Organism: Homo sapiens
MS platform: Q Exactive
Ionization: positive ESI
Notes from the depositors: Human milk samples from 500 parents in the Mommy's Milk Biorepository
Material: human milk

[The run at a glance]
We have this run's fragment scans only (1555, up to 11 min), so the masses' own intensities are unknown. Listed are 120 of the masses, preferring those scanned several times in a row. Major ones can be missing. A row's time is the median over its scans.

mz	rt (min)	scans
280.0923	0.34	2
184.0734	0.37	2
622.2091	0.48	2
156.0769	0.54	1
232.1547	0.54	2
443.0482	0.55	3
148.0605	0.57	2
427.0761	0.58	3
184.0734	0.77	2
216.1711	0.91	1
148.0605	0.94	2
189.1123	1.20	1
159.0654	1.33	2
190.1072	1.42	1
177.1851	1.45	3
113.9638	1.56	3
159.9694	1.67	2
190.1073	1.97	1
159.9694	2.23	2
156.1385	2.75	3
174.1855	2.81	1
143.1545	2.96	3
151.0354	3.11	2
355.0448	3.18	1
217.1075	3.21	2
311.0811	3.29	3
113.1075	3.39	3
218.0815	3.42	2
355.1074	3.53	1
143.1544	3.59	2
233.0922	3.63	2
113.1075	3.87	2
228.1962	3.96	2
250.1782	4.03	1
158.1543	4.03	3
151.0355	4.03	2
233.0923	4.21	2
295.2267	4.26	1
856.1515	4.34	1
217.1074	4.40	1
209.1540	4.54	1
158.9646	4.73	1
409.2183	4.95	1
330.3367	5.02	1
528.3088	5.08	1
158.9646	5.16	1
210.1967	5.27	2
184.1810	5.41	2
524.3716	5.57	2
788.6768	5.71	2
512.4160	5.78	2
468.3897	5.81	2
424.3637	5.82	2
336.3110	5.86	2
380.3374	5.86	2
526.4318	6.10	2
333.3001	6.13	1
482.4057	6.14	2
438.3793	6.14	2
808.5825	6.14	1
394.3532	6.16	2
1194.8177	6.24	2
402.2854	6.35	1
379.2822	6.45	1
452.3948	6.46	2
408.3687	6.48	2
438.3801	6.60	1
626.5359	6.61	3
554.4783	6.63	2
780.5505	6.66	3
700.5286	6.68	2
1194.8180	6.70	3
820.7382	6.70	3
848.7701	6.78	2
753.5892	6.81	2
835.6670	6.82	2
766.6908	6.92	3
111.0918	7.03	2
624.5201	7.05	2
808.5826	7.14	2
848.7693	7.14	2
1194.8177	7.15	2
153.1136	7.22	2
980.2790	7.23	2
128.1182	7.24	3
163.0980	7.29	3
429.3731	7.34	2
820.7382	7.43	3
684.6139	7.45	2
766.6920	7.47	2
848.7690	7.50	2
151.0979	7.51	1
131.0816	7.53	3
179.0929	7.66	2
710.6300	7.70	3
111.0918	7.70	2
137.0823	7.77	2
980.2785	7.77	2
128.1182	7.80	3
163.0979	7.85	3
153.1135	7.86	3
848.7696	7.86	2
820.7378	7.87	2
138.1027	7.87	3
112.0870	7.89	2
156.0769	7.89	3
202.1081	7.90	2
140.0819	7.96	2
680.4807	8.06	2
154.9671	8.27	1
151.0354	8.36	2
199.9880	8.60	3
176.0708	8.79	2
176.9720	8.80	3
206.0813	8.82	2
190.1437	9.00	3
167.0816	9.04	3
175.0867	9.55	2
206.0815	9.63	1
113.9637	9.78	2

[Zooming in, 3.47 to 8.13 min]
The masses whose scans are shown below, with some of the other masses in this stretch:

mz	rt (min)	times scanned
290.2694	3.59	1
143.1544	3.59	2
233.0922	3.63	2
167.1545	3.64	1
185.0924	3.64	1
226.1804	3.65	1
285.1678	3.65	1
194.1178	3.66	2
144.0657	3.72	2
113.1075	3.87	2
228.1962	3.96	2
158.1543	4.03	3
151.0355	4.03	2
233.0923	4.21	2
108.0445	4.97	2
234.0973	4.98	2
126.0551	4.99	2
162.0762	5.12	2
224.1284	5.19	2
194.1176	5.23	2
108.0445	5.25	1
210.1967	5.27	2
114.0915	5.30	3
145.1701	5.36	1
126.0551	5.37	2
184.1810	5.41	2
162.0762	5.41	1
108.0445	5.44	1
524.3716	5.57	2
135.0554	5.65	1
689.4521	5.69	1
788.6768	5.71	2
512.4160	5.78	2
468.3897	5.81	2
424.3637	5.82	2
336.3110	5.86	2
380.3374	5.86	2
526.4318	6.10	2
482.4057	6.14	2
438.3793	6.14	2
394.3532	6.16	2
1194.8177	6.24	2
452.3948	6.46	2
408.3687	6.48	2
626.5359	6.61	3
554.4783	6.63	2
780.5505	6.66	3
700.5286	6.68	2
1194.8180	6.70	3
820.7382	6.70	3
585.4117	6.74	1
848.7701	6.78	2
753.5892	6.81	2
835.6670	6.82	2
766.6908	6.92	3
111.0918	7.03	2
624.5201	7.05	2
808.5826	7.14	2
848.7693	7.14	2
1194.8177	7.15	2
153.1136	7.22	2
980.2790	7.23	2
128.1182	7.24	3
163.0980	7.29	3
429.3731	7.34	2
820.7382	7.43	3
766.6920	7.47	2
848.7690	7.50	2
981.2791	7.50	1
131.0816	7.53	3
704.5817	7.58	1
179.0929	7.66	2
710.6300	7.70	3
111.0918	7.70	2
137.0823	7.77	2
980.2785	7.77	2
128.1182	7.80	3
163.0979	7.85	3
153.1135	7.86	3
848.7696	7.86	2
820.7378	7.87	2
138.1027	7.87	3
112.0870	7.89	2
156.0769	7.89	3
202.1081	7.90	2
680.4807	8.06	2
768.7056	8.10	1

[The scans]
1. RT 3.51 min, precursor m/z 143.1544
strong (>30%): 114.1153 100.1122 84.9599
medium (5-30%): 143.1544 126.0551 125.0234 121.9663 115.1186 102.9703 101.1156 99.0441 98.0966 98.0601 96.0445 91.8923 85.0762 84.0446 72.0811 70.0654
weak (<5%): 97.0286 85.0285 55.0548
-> Likely formula C8H18N2 ([M+H]+, ion C8H19N2+). Estimated probability 0.81.
Peak assignments:
  70.0654 = C4H8N+ (C4H11N lost)
  72.0811 = C4H10N+ (C4H9N lost)
  85.0762 = C4H9N2+ (C4H10 lost)
  98.0966 = C6H12N+ (C2H7N lost)
  100.1122 = C6H14N+ (C2H5N lost)
  143.1544 = C8H19N2+ precursor

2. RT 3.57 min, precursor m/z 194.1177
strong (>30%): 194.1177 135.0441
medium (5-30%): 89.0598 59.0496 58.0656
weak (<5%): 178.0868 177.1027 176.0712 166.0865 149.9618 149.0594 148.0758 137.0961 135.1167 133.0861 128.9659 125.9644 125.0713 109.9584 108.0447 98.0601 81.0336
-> Likely formula C11H15NO2 ([M+H]+, ion C11H16NO2+). Estimated probability 0.87.
Peak assignments:
  58.0656 = C3H8N+
  59.0496 = C3H7O+
  81.0336 = C5H5O+
  98.0601 = C5H8NO+ (C6H8O lost)
  108.0447 = C6H6NO+ (C5H10O lost)
  135.0441 = C8H7O2+ (C3H9N lost)
  135.1167 = C10H15+ (CHNO2 lost)
  137.0961 = C9H13O+ (C2H3NO lost)
  148.0758 = C9H10NO+ (C2H6O lost)
  149.0594 = C9H9O2+ (C2H7N lost)
  166.0865 = C9H12NO2+ (C2H4 lost)
  178.0868 = C10H12NO2+ (CH4 lost)
  194.1177 = C11H16NO2+ precursor

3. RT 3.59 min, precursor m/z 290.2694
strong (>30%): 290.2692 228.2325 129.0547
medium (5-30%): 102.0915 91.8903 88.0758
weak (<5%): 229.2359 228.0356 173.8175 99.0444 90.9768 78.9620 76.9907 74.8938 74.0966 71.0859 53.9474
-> Tentatively 2-[decyl-[2-(2-hydroxyethoxy)ethyl]amino]ethanol, CCCCCCCCCCN(CCO)CCOCCO or a related isomer (C16H35NO3, [M+H]+). Estimated probability 0.62.
Peak assignments:
  71.0859 = C5H11+
  74.0966 = C4H12N+
  88.0758 = C4H10NO+
  99.0444 = C5H7O2+
  102.0915 = C5H12NO+
  228.2325 = C14H30NO+ (C2H6O2 lost)
  290.2692 = C16H36NO3+ precursor

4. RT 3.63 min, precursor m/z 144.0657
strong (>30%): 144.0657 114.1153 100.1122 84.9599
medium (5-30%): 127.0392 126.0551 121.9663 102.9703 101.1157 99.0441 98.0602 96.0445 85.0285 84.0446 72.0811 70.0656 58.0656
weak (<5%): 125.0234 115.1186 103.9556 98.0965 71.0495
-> Ion formula C6H10NO3+; adduct and structure open. Another ion of the same compound would help confirm this. Some main peaks are unassigned, so the spectrum may be mixed.

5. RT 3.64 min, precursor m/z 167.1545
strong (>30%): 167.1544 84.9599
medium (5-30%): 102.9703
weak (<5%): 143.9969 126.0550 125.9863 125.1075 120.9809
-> Best ion formula, uncertain: C10H19N2+. Another ion of the same compound would help confirm this. Some main peaks are unassigned, so the spectrum may be mixed.

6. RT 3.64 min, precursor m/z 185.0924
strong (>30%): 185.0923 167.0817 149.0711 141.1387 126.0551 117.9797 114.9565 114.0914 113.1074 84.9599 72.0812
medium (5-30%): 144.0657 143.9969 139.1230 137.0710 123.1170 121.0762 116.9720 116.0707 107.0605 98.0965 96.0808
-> Likely formula C8H12N2O3 ([M+H]+, ion C8H13N2O3+). Estimated probability 0.76.
Candidates for C8H12N2O3 [M+H]+, with the chance of each:
  4-pyrazin-2-ylbutane-1,2,3-triol, OCC(O)C(O)Cc1cnccn1 18%
  3-[3-(hydroxymethyl)pyrazin-2-yl]propane-1,2-diol, OCc1nccnc1CC(O)CO 3%
  [5,6-bis(hydroxymethyl)-3-methylpyrazin-2-yl]methanol, Cc1nc(CO)c(CO)nc1CO 3%
  not listed 76%
Peak assignments:
  72.0812 = C4H10N+
  96.0808 = C6H10N+ (C2H3NO3 lost)
  98.0965 = C6H12N+ (C2HNO3 lost)
  107.0605 = C6H7N2+ (C2H6O3 lost)
  113.1074 = C6H13N2+ (C2O3 lost)
  114.0914 = C6H12NO+ (C2HNO2 lost)
  116.0707 = C5H10NO2+ (C3H3NO lost)
  121.0762 = C7H9N2+ (CH2O2 + H2O lost)
  126.0551 = C6H8NO2+ (C2H5NO lost)
  137.0710 = C7H9N2O+ (CH4O2 lost)
  144.0657 = C6H10NO3+ (C2H3N lost)
  149.0711 = C8H9N2O+ (2 H2O lost)
  167.0817 = C8H11N2O2+ (H2O lost)
  185.0923 = C8H13N2O3+ precursor

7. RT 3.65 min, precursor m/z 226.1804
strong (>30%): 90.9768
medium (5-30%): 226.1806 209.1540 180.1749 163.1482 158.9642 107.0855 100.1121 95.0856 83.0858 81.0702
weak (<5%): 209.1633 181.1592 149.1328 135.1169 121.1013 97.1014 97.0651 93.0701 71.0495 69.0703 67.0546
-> Best ion formula, uncertain: C13H24NO2+. Some main peaks are unassigned, so the spectrum may be mixed.

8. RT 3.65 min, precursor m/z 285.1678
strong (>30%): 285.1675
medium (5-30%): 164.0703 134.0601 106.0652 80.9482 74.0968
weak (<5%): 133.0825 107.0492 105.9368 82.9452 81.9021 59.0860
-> Small ions: 107.0492 C7H7O+, 106.0652 C7H8N+, 74.0968 C4H12N+, 59.0860 C4H11+. No formula scored well. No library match.

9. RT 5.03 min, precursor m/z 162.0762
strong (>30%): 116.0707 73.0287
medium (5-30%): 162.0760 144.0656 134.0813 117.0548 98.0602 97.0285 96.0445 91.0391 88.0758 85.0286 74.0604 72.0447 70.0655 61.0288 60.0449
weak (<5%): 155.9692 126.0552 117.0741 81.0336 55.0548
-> Ion formula C6H12NO4+; adduct and structure open. Estimated probability 1.00.
Peak assignments:
  60.0449 = C2H6NO+
  61.0288 = C2H5O2+
  70.0655 = C4H8N+ (C2H4O4 lost)
  72.0447 = C3H6NO+ (C3H6O3 lost)
  73.0287 = C3H5O2+ (C3H7NO2 lost)
  74.0604 = C3H8NO+ (C3H4O3 lost)
  85.0286 = C4H5O2+ (C2H7NO2 lost)
  88.0758 = C4H10NO+ (C2H2O3 lost)
  91.0391 = C3H7O3+ (C3H5NO lost)
  96.0445 = C5H6NO+
  97.0285 = C5H5O2+
  98.0602 = C5H8NO+ (CH2O2 + H2O lost)
  116.0707 = C5H10NO2+ (CH2O2 lost)
  117.0548 = C5H9O3+ (CH3NO lost)
  126.0552 = C6H8NO2+ (2 H2O lost)
  134.0813 = C5H12NO3+ (CO lost)
  144.0656 = C6H10NO3+ (H2O lost)
  162.0760 = C6H12NO4+ precursor

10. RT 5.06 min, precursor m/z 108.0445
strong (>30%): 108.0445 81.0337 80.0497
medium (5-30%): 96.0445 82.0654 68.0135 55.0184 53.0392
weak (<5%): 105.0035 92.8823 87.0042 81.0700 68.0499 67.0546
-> Ion formula C6H6NO+; adduct and structure open. Estimated probability 0.99.
Peak assignments:
  53.0392 = C4H5+ (C2HNO lost)
  55.0184 = C3H3O+ (C3H3N lost)
  68.0135 = C3H2NO+ (C3H4 lost)
  80.0497 = C5H6N+ (CO lost)
  81.0337 = C5H5O+ (HCN lost)
  108.0445 = C6H6NO+ precursor

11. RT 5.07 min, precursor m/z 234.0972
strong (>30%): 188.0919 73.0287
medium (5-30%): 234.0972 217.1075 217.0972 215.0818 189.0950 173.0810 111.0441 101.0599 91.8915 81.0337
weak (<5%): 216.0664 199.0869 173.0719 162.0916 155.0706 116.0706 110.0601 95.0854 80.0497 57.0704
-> Ion formula C9H16NO6+; adduct and structure open. Estimated probability 0.97.
Candidates for C9H15NO6 [M+H]+, with the chance of each:
  2-[bis(2-formyloxyethyl)amino]ethyl formate, O=COCCN(CCOC=O)CCOC=O 17%
  2-[(1-carboxy-2-methylpropyl)amino]butanedioic acid, CC(C)C(NC(CC(=O)O)C(=O)O)C(=O)O 4%
  2-[[(1S)-1-carboxyethyl]amino]hexanedioic acid, CC(NC(CCCC(=O)O)C(=O)O)C(=O)O 3%
  not listed 76%
Peak assignments:
  73.0287 = C3H5O2+
  81.0337 = C5H5O+
  95.0854 = C7H11+
  101.0599 = C5H9O2+
  110.0601 = C6H8NO+
  111.0441 = C6H7O2+
  116.0706 = C5H10NO2+
  155.0706 = C8H11O3+ (CH5NO3 lost)
  173.0810 = C8H13O4+ (CH3NO2 lost)
  188.0919 = C8H14NO4+ (CH2O2 lost)
  234.0972 = C9H16NO6+ precursor

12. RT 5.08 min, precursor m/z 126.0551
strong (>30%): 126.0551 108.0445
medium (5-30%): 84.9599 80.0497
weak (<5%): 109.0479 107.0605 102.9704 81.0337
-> Likely formula C6H7NO2 ([M+H]+, ion C6H8NO2+). Estimated probability 0.96. Likely class: Phenols.
Candidates for C6H7NO2 [M+H]+, with the chance of each:
  4-aminobenzene-1,3-diol, Nc1ccc(O)cc1O 11%
  4-Aminocatechol, Nc1ccc(O)c(O)c1 11%
  3-aminobenzene-1,2-diol, Nc1cccc(O)c1O 7%
  2-aminobenzene-1,3-diol, Nc1c(O)cccc1O 5%
  aminohydroquinone, Nc1cc(O)ccc1O 4%
  not listed 62%
Peak assignments:
  80.0497 = C5H6N+ (CH2O2 lost)
  81.0337 = C5H5O+ (CH3NO lost)
  108.0445 = C6H6NO+ (H2O lost)
  126.0551 = C6H8NO2+ precursor

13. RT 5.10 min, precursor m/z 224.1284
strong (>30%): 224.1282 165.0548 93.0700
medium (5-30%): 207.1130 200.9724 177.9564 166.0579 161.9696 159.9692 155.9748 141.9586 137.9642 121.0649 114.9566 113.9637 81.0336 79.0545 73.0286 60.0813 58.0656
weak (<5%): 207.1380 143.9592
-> Ion formula C12H18NO3+; adduct and structure open. Estimated probability 1.00.
Peak assignments:
  58.0656 = C3H8N+
  60.0813 = C3H10N+
  73.0286 = C3H5O2+
  79.0545 = C6H7+
  81.0336 = C5H5O+
  93.0700 = C7H9+
  121.0649 = C8H9O+
  165.0548 = C9H9O3+ (C3H9N lost)
  224.1282 = C12H18NO3+ precursor

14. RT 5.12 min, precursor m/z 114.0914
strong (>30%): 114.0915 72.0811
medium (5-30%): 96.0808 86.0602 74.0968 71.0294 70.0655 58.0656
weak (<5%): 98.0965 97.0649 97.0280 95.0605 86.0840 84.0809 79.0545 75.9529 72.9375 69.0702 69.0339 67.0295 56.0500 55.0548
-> Ion formula C6H12NO+; adduct and structure open. Estimated probability 1.00.
Peak assignments:
  55.0548 = C4H7+ (C2H5NO lost)
  58.0656 = C3H8N+ (C3H4O lost)
  69.0339 = C4H5O+ (C2H7N lost)
  69.0702 = C5H9+ (CH3NO lost)
  70.0655 = C4H8N+ (C2H4O lost)
  72.0811 = C4H10N+ (C2H2O lost)
  79.0545 = C6H7+ (H2O + NH3 lost)
  86.0602 = C4H8NO+ (C2H4 lost)
  96.0808 = C6H10N+ (H2O lost)
  97.0649 = C6H9O+ (NH3 lost)
  114.0915 = C6H12NO+ precursor

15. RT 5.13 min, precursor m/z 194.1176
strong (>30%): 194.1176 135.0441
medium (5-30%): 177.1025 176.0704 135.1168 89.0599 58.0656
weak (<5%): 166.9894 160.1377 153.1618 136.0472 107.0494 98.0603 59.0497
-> Ion formula C11H16NO2+; adduct and structure open. Estimated probability 0.99.
Candidates, with the chance of each:
  (3-carboxyphenyl)methyl-trimethylazanium, C[N+](C)(C)Cc1cccc(C(=O)O)c1 as [M]+ 22%
  (4-carboxyphenyl)methyl-trimethylazanium, C[N+](C)(C)Cc1ccc(C(=O)O)cc1 as [M]+ 17%
  1,3-Benzodioxolylbutanamine, CCC(N)Cc1ccc2c(c1)OCO2 as [M+H]+ 11%
  C[N+](C)(C)CC(=O)c1ccc(O)cc1 as [M]+ (in silico) 3%
  not listed 47%
Peak assignments:
  58.0656 = C3H8N+
  59.0497 = C3H7O+
  98.0603 = C5H8NO+ (C6H8O lost)
  107.0494 = C7H7O+ (C4H9NO lost)
  135.0441 = C8H7O2+ (C3H9N lost)
  135.1168 = C10H15+ (CHNO2 lost)
  194.1176 = C11H16NO2+ precursor

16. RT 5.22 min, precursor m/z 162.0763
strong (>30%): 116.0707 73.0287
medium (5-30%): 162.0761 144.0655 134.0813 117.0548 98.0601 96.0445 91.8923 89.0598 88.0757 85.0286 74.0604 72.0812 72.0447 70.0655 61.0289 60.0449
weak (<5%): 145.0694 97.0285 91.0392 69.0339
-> Ion formula C6H12NO4+; adduct and structure open. Estimated probability 1.00.
Peak assignments:
  60.0449 = C2H6NO+
  61.0289 = C2H5O2+
  69.0339 = C4H5O+ (C2H7NO3 lost)
  70.0655 = C4H8N+ (C2H4O4 lost)
  72.0447 = C3H6NO+ (C3H6O3 lost)
  72.0812 = C4H10N+ (C2H2O4 lost)
  73.0287 = C3H5O2+ (C3H7NO2 lost)
  74.0604 = C3H8NO+ (C3H4O3 lost)
  85.0286 = C4H5O2+ (C2H7NO2 lost)
  88.0757 = C4H10NO+ (C2H2O3 lost)
  89.0598 = C4H9O2+ (C2H3NO2 lost)
  91.0392 = C3H7O3+ (C3H5NO lost)
  96.0445 = C5H6NO+
  97.0285 = C5H5O2+
  98.0601 = C5H8NO+ (CH2O2 + H2O lost)
  116.0707 = C5H10NO2+ (CH2O2 lost)
  117.0548 = C5H9O3+ (CH3NO lost)
  134.0813 = C5H12NO3+ (CO lost)
  144.0655 = C6H10NO3+ (H2O lost)
  162.0761 = C6H12NO4+ precursor

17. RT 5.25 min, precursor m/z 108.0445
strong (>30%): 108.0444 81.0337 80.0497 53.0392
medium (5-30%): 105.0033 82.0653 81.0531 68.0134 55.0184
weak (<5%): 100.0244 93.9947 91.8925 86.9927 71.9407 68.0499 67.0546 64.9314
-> Ion formula C6H6NO+; adduct and structure open. Estimated probability 0.99.
Candidates, with the chance of each:
  3-amino-4-hydroxycyclohexa-2,5-dien-1-one, NC1=CC(=O)C=CC1O as [M+H-H2O]+ 9%
  Pyridine-3-carbaldehyde, O=Cc1cccnc1 as [M+H]+ 5%
  not listed 86%
Peak assignments:
  53.0392 = C4H5+ (C2HNO lost)
  55.0184 = C3H3O+ (C3H3N lost)
  68.0134 = C3H2NO+ (C3H4 lost)
  80.0497 = C5H6N+ (CO lost)
  81.0337 = C5H5O+ (HCN lost)
  108.0444 = C6H6NO+ precursor

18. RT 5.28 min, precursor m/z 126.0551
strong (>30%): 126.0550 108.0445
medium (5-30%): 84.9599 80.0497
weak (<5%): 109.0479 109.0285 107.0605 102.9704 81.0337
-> Likely formula C6H7NO2 ([M+H]+, ion C6H8NO2+). Estimated probability 0.96. Likely class: Phenols.
Candidates for C6H7NO2 [M+H]+, with the chance of each:
  4-aminobenzene-1,3-diol, Nc1ccc(O)cc1O 11%
  4-Aminocatechol, Nc1ccc(O)c(O)c1 11%
  3-aminobenzene-1,2-diol, Nc1cccc(O)c1O 7%
  2-aminobenzene-1,3-diol, Nc1c(O)cccc1O 5%
  aminohydroquinone, Nc1cc(O)ccc1O 4%
  not listed 62%
Peak assignments:
  80.0497 = C5H6N+ (CH2O2 lost)
  81.0337 = C5H5O+ (CH3NO lost)
  108.0445 = C6H6NO+ (H2O lost)
  126.0550 = C6H8NO2+ precursor

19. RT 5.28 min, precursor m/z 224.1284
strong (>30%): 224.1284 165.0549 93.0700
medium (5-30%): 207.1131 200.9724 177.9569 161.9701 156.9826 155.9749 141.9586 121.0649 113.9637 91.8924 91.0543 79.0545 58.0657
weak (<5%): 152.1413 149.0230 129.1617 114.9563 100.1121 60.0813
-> Ion formula C12H18NO3+; adduct and structure open. Estimated probability 1.00.
Peak assignments:
  58.0657 = C3H8N+
  60.0813 = C3H10N+
  79.0545 = C6H7+
  91.0543 = C7H7+
  93.0700 = C7H9+
  100.1121 = C6H14N+
  121.0649 = C8H9O+
  165.0549 = C9H9O3+ (C3H9N lost)
  224.1284 = C12H18NO3+ precursor

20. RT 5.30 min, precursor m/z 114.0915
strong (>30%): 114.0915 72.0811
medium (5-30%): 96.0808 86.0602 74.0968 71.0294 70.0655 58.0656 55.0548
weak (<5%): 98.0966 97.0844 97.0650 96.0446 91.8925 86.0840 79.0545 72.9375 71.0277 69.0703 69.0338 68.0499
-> Ion formula C6H12NO+; adduct and structure open. Estimated probability 1.00.
Peak assignments:
  55.0548 = C4H7+ (C2H5NO lost)
  58.0656 = C3H8N+ (C3H4O lost)
  69.0338 = C4H5O+ (C2H7N lost)
  69.0703 = C5H9+ (CH3NO lost)
  70.0655 = C4H8N+ (C2H4O lost)
  72.0811 = C4H10N+ (C2H2O lost)
  79.0545 = C6H7+ (H2O + NH3 lost)
  86.0602 = C4H8NO+ (C2H4 lost)
  96.0808 = C6H10N+ (H2O lost)
  97.0650 = C6H9O+ (NH3 lost)
  114.0915 = C6H12NO+ precursor

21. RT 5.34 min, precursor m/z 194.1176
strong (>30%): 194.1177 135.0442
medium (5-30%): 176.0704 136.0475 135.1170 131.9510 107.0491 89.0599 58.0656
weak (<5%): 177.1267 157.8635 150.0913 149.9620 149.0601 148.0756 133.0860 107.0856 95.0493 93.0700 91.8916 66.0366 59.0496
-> Ion formula C11H16NO2+; adduct and structure open. Estimated probability 0.99.
Candidates, with the chance of each:
  (3-carboxyphenyl)methyl-trimethylazanium, C[N+](C)(C)Cc1cccc(C(=O)O)c1 as [M]+ 22%
  (4-carboxyphenyl)methyl-trimethylazanium, C[N+](C)(C)Cc1ccc(C(=O)O)cc1 as [M]+ 17%
  1,3-Benzodioxolylbutanamine, CCC(N)Cc1ccc2c(c1)OCO2 as [M+H]+ 11%
  C[N+](C)(C)CC(=O)c1ccc(O)cc1 as [M]+ (in silico) 3%
  not listed 47%
Peak assignments:
  58.0656 = C3H8N+
  59.0496 = C3H7O+
  93.0700 = C7H9+
  95.0493 = C6H7O+ (C5H9NO lost)
  107.0491 = C7H7O+ (C4H9NO lost)
  107.0856 = C8H11+ (C3H5NO2 lost)
  135.0442 = C8H7O2+ (C3H9N lost)
  135.1170 = C10H15+ (CHNO2 lost)
  148.0756 = C9H10NO+ (C2H6O lost)
  149.0601 = C9H9O2+ (C2H7N lost)
  150.0913 = C9H12NO+ (C2H4O lost)
  194.1177 = C11H16NO2+ precursor

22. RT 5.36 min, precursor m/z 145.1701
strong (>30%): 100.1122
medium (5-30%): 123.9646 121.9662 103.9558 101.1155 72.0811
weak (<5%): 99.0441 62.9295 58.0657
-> Likely formula C8H20N2 ([M+H]+, ion C8H21N2+). Estimated probability 0.90. Likely class: Organonitrogen compounds.
Candidates for C8H20N2 [M+H]+, with the chance of each:
  N,N'-diethylbutane-1,4-diamine, CCNCCCCNCC 32%
  not listed 68%
Peak assignments:
  58.0657 = C3H8N+ (C5H13N lost)
  72.0811 = C4H10N+ (C4H11N lost)
  100.1122 = C6H14N+ (C2H7N lost)

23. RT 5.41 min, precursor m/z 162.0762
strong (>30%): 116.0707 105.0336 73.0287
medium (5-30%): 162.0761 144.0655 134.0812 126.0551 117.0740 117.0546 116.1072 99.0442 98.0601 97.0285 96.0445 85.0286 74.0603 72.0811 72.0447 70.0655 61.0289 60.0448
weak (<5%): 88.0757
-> Ion formula C6H12NO4+; adduct and structure open. Estimated probability 1.00.
Peak assignments:
  60.0448 = C2H6NO+
  61.0289 = C2H5O2+
  70.0655 = C4H8N+ (C2H4O4 lost)
  72.0447 = C3H6NO+ (C3H6O3 lost)
  72.0811 = C4H10N+ (C2H2O4 lost)
  73.0287 = C3H5O2+ (C3H7NO2 lost)
  74.0603 = C3H8NO+ (C3H4O3 lost)
  85.0286 = C4H5O2+ (C2H7NO2 lost)
  88.0757 = C4H10NO+ (C2H2O3 lost)
  96.0445 = C5H6NO+
  97.0285 = C5H5O2+
  98.0601 = C5H8NO+ (CH2O2 + H2O lost)
  99.0442 = C5H7O2+ (CH5NO2 lost)
  116.0707 = C5H10NO2+ (CH2O2 lost)
  117.0546 = C5H9O3+ (CH3NO lost)
  126.0551 = C6H8NO2+ (2 H2O lost)
  134.0812 = C5H12NO3+ (CO lost)
  144.0655 = C6H10NO3+ (H2O lost)
  162.0761 = C6H12NO4+ precursor

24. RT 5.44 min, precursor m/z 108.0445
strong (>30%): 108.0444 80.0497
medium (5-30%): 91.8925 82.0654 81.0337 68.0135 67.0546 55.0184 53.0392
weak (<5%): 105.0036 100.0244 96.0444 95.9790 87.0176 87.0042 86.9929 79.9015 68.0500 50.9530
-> Ion formula C6H6NO+; adduct and structure open. Estimated probability 0.99.
Candidates, with the chance of each:
  3-amino-4-hydroxycyclohexa-2,5-dien-1-one, NC1=CC(=O)C=CC1O as [M+H-H2O]+ 9%
  Pyridine-3-carbaldehyde, O=Cc1cccnc1 as [M+H]+ 5%
  not listed 86%
Peak assignments:
  53.0392 = C4H5+ (C2HNO lost)
  55.0184 = C3H3O+ (C3H3N lost)
  68.0135 = C3H2NO+ (C3H4 lost)
  80.0497 = C5H6N+ (CO lost)
  81.0337 = C5H5O+ (HCN lost)
  108.0444 = C6H6NO+ precursor

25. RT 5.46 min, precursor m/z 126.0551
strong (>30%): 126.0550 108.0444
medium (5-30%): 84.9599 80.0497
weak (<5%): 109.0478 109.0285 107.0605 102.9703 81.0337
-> Likely formula C6H7NO2 ([M+H]+, ion C6H8NO2+). Estimated probability 0.96. Likely class: Phenols.
Candidates for C6H7NO2 [M+H]+, with the chance of each:
  4-aminobenzene-1,3-diol, Nc1ccc(O)cc1O 11%
  4-Aminocatechol, Nc1ccc(O)c(O)c1 11%
  3-aminobenzene-1,2-diol, Nc1cccc(O)c1O 7%
  2-aminobenzene-1,3-diol, Nc1c(O)cccc1O 5%
  aminohydroquinone, Nc1cc(O)ccc1O 4%
  not listed 62%
Peak assignments:
  80.0497 = C5H6N+ (CH2O2 lost)
  81.0337 = C5H5O+ (CH3NO lost)
  108.0444 = C6H6NO+ (H2O lost)
  126.0550 = C6H8NO2+ precursor

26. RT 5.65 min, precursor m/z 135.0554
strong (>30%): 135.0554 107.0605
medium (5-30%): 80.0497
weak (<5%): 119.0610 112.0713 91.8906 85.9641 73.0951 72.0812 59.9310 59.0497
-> Likely formula C7H6N2O ([M+H]+, ion C7H7N2O+). Estimated probability 0.74.
Peak assignments:
  80.0497 = C5H6N+ (C2HNO lost)
  107.0605 = C6H7N2+ (CO lost)
  135.0554 = C7H7N2O+ precursor

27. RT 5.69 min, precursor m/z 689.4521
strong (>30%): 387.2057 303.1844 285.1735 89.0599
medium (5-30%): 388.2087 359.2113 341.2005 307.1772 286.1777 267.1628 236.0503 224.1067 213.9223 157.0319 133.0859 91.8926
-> Small ions: 133.0859 C6H13O3+, 89.0599 C4H9O2+. Commonly read as 133.0859 (polyethylene glycol unit), 89.0599 (polyethylene glycol unit), though other structures fit. No formula scored well. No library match.

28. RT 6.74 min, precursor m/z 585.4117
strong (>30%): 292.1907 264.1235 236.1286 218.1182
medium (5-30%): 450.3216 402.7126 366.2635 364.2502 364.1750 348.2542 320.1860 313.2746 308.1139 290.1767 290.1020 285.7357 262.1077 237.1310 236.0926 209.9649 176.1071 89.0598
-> Small ions: 89.0598 C4H9O2+. Commonly read as 89.0598 (polyethylene glycol unit), though other structures fit. Formula candidates: C31H57N2O8+ 0.50. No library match.

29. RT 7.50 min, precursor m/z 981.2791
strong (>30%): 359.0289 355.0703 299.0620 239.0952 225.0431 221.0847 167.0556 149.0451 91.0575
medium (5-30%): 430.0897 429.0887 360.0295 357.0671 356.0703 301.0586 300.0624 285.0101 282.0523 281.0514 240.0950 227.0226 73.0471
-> Small ions: 149.0451 C5H9O5+. No formula scored well. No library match.

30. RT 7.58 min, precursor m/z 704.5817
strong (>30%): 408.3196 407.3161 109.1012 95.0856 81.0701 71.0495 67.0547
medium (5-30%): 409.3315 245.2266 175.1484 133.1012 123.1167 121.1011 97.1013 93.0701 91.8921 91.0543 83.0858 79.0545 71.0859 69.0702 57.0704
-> Best ion formula, uncertain: C43H78NO6+.
Peak assignments:
  57.0704 = C4H9+
  67.0547 = C5H7+
  69.0702 = C5H9+
  71.0495 = C4H7O+
  71.0859 = C5H11+
  79.0545 = C6H7+
  81.0701 = C6H9+
  83.0858 = C6H11+
  91.0543 = C7H7+
  93.0701 = C7H9+
  95.0856 = C7H11+
  97.1013 = C7H13+
  109.1012 = C8H13+
  121.1011 = C9H13+
  123.1167 = C9H15+
  133.1012 = C10H13+
  175.1484 = C13H19+
  245.2266 = C18H29+
  407.3161 = C25H43O4+
  409.3315 = C25H45O4+

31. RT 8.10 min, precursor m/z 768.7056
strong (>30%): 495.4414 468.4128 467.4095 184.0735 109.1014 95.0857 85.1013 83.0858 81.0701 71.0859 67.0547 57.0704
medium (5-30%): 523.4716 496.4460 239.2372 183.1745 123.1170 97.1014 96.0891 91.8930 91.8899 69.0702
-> Lipid: TG 44:0 (C47H90O6, [M+NH4]+). Sum composition; the individual chains are not resolved.
Peak assignments:
  57.0704 = C4H9+
  67.0547 = C5H7+
  69.0702 = C5H9+
  71.0859 = C5H11+
  81.0701 = C6H9+
  83.0858 = C6H11+
  85.1013 = C6H13+
  95.0857 = C7H11+
  97.1014 = C7H13+
  109.1014 = C8H13+
  123.1170 = C9H15+
  183.1745 = C12H23O+
  239.2372 = C16H31O+
  467.4095 = C29H55O4+
  495.4414 = C31H59O4+
  523.4716 = C33H63O4+

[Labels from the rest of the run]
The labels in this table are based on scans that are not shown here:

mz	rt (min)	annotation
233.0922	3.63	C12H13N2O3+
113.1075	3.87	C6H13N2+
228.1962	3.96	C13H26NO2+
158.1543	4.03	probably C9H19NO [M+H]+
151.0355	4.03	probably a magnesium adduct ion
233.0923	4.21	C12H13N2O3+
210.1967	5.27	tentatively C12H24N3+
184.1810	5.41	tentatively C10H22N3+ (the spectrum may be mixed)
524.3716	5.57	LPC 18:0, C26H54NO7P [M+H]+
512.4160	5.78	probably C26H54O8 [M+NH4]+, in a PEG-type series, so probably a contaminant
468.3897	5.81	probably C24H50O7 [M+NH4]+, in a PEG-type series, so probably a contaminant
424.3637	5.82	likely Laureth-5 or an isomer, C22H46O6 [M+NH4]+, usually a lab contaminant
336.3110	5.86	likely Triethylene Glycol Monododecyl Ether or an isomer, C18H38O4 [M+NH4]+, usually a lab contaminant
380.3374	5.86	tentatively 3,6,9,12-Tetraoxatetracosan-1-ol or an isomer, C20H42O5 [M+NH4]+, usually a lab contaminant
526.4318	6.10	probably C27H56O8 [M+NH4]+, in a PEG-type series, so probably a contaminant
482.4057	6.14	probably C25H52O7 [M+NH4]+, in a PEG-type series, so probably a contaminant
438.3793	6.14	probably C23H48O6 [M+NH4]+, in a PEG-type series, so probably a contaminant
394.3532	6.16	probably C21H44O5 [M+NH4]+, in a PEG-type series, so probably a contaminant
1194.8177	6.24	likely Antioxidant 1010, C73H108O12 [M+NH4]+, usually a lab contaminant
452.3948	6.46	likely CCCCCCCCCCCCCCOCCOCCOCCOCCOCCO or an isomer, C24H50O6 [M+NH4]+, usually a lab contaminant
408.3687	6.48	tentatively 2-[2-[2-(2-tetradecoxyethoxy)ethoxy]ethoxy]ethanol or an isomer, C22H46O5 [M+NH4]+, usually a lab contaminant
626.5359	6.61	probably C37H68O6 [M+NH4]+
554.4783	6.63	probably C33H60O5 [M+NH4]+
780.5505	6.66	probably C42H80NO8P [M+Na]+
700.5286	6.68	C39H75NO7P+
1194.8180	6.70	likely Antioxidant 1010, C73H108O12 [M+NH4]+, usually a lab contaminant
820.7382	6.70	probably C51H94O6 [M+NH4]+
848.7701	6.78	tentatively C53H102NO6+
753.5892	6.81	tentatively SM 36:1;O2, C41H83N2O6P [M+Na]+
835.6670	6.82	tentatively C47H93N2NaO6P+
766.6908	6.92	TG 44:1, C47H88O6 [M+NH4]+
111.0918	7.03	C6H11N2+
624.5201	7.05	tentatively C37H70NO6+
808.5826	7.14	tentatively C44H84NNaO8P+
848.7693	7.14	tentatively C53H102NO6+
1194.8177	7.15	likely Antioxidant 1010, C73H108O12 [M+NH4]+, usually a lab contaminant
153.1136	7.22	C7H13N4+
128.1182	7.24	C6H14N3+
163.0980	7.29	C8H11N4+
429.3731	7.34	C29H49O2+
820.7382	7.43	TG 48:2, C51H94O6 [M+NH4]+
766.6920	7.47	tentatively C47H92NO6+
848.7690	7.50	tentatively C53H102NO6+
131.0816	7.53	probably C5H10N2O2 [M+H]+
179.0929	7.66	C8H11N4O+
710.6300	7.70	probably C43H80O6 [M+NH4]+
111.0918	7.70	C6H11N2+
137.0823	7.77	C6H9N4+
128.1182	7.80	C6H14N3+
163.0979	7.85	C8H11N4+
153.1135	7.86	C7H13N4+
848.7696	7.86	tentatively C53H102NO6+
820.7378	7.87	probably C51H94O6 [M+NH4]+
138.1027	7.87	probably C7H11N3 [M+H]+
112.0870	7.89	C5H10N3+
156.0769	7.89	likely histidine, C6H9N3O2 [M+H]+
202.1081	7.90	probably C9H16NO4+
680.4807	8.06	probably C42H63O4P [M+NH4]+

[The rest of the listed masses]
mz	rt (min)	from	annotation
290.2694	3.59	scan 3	tentatively 2-[decyl-[2-(2-hydroxyethoxy)ethyl]amino]ethanol or an isomer, C16H35NO3 [M+H]+, usually a lab contaminant
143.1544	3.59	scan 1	probably C8H18N2 [M+H]+
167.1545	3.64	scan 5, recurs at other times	tentatively C10H19N2+ (the spectrum may be mixed) (perhaps background, or a peak's tail)
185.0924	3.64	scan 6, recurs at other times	probably C8H12N2O3 [M+H]+ (perhaps background, or a peak's tail)
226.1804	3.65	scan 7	tentatively C13H24NO2+ (the spectrum may be mixed)
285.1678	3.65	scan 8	unknown
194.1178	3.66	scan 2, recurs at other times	probably C11H15NO2 [M+H]+ (perhaps background, or a peak's tail)
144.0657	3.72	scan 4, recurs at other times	probably C6H10NO3+ (the spectrum may be mixed) (perhaps background, or a peak's tail)
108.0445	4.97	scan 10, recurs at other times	C6H6NO+ (perhaps background, or a peak's tail)
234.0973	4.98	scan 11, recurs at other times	C9H16NO6+ (perhaps background, or a peak's tail)
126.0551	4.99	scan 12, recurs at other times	probably C6H7NO2 [M+H]+ (perhaps background, or a peak's tail)
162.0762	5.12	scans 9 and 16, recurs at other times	C6H12NO4+ (perhaps background, or a peak's tail)
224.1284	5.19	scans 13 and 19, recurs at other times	C12H18NO3+ (perhaps background, or a peak's tail)
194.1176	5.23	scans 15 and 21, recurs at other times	C11H16NO2+ (perhaps background, or a peak's tail)
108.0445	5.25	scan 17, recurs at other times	C6H6NO+ (perhaps background, or a peak's tail)
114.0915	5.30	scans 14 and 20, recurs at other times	C6H12NO+ (perhaps background, or a peak's tail)
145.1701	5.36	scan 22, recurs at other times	probably C8H20N2 [M+H]+ (perhaps background, or a peak's tail)
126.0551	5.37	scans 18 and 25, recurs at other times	probably C6H7NO2 [M+H]+ (perhaps background, or a peak's tail)
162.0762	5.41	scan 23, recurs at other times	C6H12NO4+ (perhaps background, or a peak's tail)
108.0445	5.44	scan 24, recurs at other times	C6H6NO+ (perhaps background, or a peak's tail)
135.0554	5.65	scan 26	probably C7H6N2O [M+H]+
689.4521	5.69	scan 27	unknown
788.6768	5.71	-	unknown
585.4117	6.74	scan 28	unknown
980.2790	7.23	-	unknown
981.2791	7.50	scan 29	unknown
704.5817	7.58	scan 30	tentatively C43H78NO6+
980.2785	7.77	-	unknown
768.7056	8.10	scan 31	TG 44:0, C47H90O6 [M+NH4]+